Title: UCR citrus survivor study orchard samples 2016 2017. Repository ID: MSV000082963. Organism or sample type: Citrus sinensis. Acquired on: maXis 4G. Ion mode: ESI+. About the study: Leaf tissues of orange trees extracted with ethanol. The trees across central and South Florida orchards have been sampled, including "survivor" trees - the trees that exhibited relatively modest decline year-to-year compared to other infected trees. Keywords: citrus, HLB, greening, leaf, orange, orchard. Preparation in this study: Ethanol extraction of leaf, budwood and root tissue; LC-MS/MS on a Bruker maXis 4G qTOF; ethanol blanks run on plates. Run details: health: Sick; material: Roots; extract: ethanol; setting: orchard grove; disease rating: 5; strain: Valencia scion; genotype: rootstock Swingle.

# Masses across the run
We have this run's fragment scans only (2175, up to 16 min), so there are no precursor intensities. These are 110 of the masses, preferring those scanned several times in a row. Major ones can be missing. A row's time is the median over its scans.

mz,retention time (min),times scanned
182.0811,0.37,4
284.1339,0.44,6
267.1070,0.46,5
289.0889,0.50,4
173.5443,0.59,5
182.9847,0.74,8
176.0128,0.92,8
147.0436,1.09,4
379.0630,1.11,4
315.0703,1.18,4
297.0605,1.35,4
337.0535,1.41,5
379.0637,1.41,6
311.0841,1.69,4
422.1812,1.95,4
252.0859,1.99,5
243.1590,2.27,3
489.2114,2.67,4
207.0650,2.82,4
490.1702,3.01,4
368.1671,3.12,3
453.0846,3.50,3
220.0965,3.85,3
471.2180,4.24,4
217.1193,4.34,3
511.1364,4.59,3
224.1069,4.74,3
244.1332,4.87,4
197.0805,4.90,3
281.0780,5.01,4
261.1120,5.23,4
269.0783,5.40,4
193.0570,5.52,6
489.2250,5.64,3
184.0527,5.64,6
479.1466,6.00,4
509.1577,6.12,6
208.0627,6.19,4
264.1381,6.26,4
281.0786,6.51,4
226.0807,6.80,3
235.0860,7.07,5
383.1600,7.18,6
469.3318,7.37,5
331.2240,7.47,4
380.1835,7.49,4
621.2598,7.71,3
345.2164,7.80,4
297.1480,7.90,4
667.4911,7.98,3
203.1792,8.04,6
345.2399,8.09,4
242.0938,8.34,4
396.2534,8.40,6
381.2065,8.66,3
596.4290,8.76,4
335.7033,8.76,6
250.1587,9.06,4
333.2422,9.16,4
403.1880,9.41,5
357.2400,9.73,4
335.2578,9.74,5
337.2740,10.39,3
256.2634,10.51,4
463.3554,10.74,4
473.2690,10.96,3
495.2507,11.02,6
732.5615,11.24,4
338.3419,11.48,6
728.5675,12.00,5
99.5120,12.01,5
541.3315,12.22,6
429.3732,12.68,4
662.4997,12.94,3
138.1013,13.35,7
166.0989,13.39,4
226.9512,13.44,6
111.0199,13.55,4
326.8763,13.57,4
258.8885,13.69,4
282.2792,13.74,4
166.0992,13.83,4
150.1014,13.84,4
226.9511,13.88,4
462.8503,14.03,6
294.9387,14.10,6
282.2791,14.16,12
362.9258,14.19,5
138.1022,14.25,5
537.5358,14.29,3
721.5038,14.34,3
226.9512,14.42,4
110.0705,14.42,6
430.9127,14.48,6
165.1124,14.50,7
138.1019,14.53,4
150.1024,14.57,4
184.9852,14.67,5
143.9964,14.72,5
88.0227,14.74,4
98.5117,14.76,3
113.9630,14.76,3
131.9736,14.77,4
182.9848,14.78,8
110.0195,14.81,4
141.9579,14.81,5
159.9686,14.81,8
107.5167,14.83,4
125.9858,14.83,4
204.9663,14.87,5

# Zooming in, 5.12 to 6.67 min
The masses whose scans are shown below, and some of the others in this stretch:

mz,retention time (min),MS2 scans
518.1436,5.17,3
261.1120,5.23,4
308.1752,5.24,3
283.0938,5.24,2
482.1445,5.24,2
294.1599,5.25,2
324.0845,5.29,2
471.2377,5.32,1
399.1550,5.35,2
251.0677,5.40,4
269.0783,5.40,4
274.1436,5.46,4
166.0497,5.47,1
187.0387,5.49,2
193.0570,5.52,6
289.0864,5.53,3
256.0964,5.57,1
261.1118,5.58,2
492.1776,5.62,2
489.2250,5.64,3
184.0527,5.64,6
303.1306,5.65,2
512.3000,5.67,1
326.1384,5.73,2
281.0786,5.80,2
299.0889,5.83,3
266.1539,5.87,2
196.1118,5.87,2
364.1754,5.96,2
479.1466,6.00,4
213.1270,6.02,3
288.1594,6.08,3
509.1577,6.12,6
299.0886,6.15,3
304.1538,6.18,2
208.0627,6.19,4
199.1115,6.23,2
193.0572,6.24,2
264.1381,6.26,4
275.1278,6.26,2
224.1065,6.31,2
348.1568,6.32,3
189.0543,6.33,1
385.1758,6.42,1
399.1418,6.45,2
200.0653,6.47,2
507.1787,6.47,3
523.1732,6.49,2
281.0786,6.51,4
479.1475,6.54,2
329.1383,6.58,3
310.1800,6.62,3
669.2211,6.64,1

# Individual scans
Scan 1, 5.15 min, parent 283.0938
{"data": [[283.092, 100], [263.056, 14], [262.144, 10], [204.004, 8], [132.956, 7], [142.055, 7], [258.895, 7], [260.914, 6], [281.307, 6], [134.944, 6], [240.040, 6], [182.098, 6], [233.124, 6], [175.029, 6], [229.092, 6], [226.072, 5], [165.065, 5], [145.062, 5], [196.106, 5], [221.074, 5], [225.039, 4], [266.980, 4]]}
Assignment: Composition C15H16NaO4+; not identified further. This ion alone may not settle the call.

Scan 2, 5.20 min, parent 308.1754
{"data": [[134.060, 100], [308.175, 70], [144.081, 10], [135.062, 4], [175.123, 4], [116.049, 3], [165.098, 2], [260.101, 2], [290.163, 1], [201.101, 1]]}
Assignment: [M+H]+ of C19H21N3O, probably Evodiamide, CNc1ccccc1C(=O)N(C)CCc1c[nH]c2ccccc12.
Fragment ions:
  308.175 = C19H22N3O+ (precursor)
  175.123 = C11H15N2+ (*N(C)CCc1c[nH]c2ccccc12)
  144.081 = C10H10N+ (*CCc1c[nH]c2ccccc12)
  134.060 = C8H8NO+ (*C(=O)c1ccccc1NC)
Chance of each structure for C19H21N3O [M+H]+:
  Evodiamide, CNc1ccccc1C(=O)N(C)CCc1c[nH]c2ccccc12: 74%
  not listed: 26%

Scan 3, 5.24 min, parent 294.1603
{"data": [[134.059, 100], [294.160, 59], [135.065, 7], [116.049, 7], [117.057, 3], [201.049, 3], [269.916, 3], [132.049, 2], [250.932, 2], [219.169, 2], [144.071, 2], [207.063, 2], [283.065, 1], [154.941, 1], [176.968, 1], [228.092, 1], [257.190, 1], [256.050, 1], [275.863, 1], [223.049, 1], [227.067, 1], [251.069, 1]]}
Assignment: C18H20N3O+; most likely C18H19N3O as [M+H]+. No structure assigned. A better scan would help confirm this.
Fragment ions:
  294.160 = C18H20N3O+ (precursor)
  134.059 = C8H8NO+
  116.049 = C8H6N+
Chance of each structure for C18H19N3O [M+H]+:
  N-[2-(1H-indol-3-yl)ethyl]-2-(methylamino)benzamide, CNc1ccccc1C(=O)NCCc1c[nH]c2ccccc12: 14%
  not listed: 86%

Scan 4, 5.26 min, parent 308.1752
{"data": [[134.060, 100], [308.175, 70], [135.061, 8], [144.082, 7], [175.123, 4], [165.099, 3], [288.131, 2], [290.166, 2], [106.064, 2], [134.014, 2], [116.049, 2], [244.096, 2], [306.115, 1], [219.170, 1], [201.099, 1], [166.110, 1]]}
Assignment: [M+H]+ of C19H21N3O, probably Evodiamide, CNc1ccccc1C(=O)N(C)CCc1c[nH]c2ccccc12.
Fragment ions:
  308.175 = C19H22N3O+ (precursor)
  144.082 = C10H10N+ (*CCc1c[nH]c2ccccc12)
  134.060 = C8H8NO+ (*C(=O)c1ccccc1NC)
Chance of each structure for C19H21N3O [M+H]+:
  Evodiamide, CNc1ccccc1C(=O)N(C)CCc1c[nH]c2ccccc12: 74%
  not listed: 26%

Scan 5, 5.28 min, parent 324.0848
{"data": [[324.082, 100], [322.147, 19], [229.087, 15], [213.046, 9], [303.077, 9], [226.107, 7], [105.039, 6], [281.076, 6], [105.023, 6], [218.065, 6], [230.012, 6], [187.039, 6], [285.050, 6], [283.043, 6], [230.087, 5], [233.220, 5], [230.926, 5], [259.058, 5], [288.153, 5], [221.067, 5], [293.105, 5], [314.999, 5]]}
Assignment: Composition C16H15NNaO5+; not identified further. This ion alone may not settle the call.

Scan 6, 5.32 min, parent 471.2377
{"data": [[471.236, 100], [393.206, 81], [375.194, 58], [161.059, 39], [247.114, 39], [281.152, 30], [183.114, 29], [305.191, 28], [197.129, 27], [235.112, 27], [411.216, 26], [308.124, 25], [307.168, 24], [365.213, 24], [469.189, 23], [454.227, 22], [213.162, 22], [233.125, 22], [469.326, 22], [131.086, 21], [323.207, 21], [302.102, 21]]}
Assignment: Best ion formula, uncertain: C27H35O7+.
Fragment ions:
  471.236 = C27H35O7+ (precursor)
  411.216 = C25H31O5+
  393.206 = C25H29O4+
  375.194 = C25H27O3+
  365.213 = C24H29O3+
  307.168 = C21H23O2+
  305.191 = C22H25O+
  281.152 = C19H21O2+
  235.112 = C17H15O+
  213.162 = C16H21+
  161.059 = C10H9O2+
  131.086 = C10H11+

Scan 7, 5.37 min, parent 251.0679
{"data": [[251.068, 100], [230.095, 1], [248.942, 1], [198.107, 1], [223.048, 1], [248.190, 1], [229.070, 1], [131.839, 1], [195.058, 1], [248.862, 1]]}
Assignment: Best ion formula, uncertain: C14H12NaO3+. A better scan would help confirm this.

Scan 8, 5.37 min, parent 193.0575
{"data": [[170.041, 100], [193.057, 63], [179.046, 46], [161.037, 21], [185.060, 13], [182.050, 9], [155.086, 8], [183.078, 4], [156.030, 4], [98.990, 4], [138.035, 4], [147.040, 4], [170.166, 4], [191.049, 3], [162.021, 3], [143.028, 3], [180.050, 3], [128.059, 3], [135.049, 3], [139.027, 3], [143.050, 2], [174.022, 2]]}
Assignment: Likely calcium adduct ion: CaC6H17O2S+.

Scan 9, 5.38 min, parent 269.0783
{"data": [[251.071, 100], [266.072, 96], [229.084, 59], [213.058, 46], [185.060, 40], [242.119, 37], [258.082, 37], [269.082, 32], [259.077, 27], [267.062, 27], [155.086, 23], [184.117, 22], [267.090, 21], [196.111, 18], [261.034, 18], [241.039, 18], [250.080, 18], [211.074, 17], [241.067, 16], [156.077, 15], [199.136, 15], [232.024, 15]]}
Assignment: Composition C14H14NaO4+; not identified further. A better scan would help confirm this. Much of the strong signal is not assigned to this ion.

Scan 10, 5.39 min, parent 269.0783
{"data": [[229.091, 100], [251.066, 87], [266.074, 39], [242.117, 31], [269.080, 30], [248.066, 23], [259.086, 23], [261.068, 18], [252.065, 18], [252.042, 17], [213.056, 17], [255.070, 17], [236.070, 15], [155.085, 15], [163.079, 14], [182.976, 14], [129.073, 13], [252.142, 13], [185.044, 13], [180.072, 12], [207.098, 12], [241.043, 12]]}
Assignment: Best ion formula, uncertain: C14H14NaO4+. A better scan would help confirm this. Much of the strong signal is not assigned to this ion.

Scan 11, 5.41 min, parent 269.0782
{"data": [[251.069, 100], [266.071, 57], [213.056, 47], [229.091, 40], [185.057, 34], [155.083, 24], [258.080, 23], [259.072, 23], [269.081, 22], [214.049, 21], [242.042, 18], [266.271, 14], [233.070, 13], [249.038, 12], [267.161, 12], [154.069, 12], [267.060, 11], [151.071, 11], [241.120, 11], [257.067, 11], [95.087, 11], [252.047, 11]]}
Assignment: Composition C14H14NaO4+; not identified further. A better scan would help confirm this. Much of the strong signal is not assigned to this ion.

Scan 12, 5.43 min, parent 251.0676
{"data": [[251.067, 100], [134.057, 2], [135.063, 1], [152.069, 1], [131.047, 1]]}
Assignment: Best ion formula, uncertain: C14H12NaO3+. A better scan would help confirm this.

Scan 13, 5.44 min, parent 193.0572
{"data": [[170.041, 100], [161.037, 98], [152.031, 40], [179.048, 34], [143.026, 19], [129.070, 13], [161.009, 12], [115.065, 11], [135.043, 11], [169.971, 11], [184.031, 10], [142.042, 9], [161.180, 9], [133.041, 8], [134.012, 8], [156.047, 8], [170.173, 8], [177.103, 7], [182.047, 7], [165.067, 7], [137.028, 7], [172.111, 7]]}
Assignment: Likely calcium adduct ion: CaC6H17O2S+.

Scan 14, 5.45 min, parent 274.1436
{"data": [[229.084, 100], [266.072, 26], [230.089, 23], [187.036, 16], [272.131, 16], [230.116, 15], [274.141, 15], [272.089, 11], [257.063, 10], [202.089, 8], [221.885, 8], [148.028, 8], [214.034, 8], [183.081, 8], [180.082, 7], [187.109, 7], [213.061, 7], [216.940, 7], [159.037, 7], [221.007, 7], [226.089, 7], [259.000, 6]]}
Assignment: Best ion formula, uncertain: C16H20NO3+.
Fragment ions:
  274.141 = C16H20NO3+ (precursor)
  230.116 = C14H16NO2+
  229.084 = C14H13O3+
  183.081 = C13H11O+

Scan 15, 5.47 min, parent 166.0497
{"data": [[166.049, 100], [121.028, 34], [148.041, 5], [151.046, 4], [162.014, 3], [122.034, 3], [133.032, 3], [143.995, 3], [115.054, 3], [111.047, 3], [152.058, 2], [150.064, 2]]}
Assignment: Composition C8H8NO3+; not identified further. A better scan would help confirm this.
Fragment ions:
  166.049 = C8H8NO3+ (precursor)
  121.028 = C7H5O2+

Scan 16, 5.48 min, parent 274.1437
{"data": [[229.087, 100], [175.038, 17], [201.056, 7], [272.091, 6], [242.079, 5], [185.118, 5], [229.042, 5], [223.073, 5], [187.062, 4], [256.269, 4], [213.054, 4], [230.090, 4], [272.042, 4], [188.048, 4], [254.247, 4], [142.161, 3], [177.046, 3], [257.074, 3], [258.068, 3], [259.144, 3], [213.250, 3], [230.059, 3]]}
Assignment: Best ion formula, uncertain: C16H20NO3+.
Fragment ions:
  229.087 = C14H13O3+
  201.056 = C12H9O3+
  185.118 = C10H17O3+
  175.038 = C10H7O3+

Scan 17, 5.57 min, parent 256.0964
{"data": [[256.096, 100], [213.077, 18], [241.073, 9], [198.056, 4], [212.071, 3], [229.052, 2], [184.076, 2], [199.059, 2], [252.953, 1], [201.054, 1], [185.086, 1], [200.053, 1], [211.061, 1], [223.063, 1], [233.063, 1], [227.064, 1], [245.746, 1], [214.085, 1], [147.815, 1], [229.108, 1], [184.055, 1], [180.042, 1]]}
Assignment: C15H14NO3+; most likely C15H13NO3 as [M+H]+. No structure assigned.
Fragment ions:
  256.096 = C15H14NO3+ (precursor)
  214.085 = C13H12NO2+
  212.071 = C13H10NO2+
  201.054 = C12H9O3+
  198.056 = C12H8NO2+
  184.076 = C12H10NO+

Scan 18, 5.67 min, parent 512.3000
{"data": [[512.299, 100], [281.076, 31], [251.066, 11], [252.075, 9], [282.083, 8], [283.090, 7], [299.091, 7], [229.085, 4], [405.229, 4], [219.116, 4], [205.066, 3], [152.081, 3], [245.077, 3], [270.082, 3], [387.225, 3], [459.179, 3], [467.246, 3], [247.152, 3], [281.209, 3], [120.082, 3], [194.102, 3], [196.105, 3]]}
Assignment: Ranked ion formulas (unconfirmed): C23H47NO9P+ 0.23.

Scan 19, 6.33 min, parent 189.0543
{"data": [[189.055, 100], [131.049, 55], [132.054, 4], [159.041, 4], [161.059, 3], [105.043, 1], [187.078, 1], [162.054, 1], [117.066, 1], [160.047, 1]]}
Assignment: Composition C11H9O3+; not identified further.
Fragment ions:
  189.055 = C11H9O3+ (precursor)
  161.059 = C10H9O2+
  131.049 = C9H7O+
Chance of each structure for C11H10O4 [M+H-H2O]+:
  8-(hydroxymethyl)-7-methoxy-2H-chromen-2-one, COc1ccc2ccc(=O)oc2c1CO: 11%
  not listed: 89%

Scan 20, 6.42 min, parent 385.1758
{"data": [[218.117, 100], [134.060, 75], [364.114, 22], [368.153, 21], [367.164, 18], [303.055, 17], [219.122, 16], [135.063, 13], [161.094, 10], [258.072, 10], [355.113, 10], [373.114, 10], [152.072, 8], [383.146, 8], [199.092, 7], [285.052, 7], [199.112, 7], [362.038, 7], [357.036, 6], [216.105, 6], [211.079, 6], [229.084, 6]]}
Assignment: C21H25N2O5+; most likely C21H24N2O5 as [M+H]+. No structure assigned.
Fragment ions:
  367.164 = C21H23N2O4+
  285.052 = C14H9N2O5+
  229.084 = C14H13O3+
  218.117 = C13H16NO2+
  199.112 = C14H15O+
  134.060 = C8H8NO+

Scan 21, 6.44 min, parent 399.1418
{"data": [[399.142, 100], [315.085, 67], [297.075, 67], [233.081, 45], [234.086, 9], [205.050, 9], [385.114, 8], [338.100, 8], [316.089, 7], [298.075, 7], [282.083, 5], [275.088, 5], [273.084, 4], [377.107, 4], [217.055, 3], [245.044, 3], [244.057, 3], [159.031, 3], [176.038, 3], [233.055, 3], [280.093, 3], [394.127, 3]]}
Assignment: C20H24NaO7+; most likely C20H24O7 as [M+Na]+. No structure assigned.
Fragment ions:
  399.142 = C20H24NaO7+ (precursor)
  275.088 = C13H16NaO5+
  245.044 = C13H9O5+
  233.081 = C13H13O4+
  205.050 = C11H9O4+

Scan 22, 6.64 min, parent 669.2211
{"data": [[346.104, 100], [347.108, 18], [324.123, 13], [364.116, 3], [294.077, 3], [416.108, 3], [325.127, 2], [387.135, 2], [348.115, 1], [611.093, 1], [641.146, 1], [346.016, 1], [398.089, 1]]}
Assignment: Composition C38H34N2NaO8+; not identified further.
Fragment ions:
  324.123 = C19H18NO4+

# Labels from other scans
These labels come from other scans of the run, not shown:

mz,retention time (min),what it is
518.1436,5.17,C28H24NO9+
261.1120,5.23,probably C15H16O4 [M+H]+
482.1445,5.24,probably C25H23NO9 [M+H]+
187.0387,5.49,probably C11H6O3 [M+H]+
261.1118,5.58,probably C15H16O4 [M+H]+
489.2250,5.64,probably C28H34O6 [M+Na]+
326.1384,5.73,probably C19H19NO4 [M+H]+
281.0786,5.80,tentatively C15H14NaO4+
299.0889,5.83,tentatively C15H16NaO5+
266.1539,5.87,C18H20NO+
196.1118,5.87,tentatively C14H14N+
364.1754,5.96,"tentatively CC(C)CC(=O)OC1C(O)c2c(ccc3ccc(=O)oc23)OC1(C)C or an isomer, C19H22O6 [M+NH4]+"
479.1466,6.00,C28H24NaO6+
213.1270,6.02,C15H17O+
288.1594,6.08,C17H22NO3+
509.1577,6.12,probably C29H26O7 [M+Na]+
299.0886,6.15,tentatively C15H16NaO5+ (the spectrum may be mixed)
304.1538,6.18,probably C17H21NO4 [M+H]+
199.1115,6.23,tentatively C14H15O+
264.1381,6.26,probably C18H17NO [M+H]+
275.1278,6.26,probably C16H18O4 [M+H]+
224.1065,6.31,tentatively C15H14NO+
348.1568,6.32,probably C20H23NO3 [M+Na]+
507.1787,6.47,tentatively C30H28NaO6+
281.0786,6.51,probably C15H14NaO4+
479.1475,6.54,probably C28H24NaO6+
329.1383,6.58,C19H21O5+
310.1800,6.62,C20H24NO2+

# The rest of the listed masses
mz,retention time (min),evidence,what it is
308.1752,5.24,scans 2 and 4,"likely Evodiamide, C19H21N3O [M+H]+"
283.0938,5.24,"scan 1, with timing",probably [M+Na]+ of the molecule that gives 261.1120 (C15H16O4)
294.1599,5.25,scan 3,probably C18H19N3O [M+H]+
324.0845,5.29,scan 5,probably C16H15NNaO5+
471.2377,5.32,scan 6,tentatively C27H35O7+
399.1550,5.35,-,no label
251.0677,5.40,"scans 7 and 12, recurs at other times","tentatively C14H12NaO3+ (perhaps background, or a peak's tail)"
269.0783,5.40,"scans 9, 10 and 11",probably C14H14NaO4+ (the spectrum may be mixed)
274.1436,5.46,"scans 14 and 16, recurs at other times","tentatively C16H20NO3+ (perhaps background, or a peak's tail)"
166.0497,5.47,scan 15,probably C8H8NO3+
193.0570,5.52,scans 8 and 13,probably a calcium adduct ion
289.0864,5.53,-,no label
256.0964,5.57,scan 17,probably C15H13NO3 [M+H]+
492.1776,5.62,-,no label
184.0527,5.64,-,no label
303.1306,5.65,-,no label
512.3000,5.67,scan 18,no label
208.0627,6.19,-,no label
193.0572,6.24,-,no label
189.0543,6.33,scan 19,C11H9O3+
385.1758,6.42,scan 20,probably C21H24N2O5 [M+H]+
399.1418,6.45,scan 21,probably C20H24O7 [M+Na]+
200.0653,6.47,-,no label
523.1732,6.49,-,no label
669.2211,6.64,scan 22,C38H34N2NaO8+

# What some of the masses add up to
- At 5.23 min, 2 masses probably come from one molecule, C15H16O4: 261.1120 [M+H]+ and 283.0938 [M+Na]+.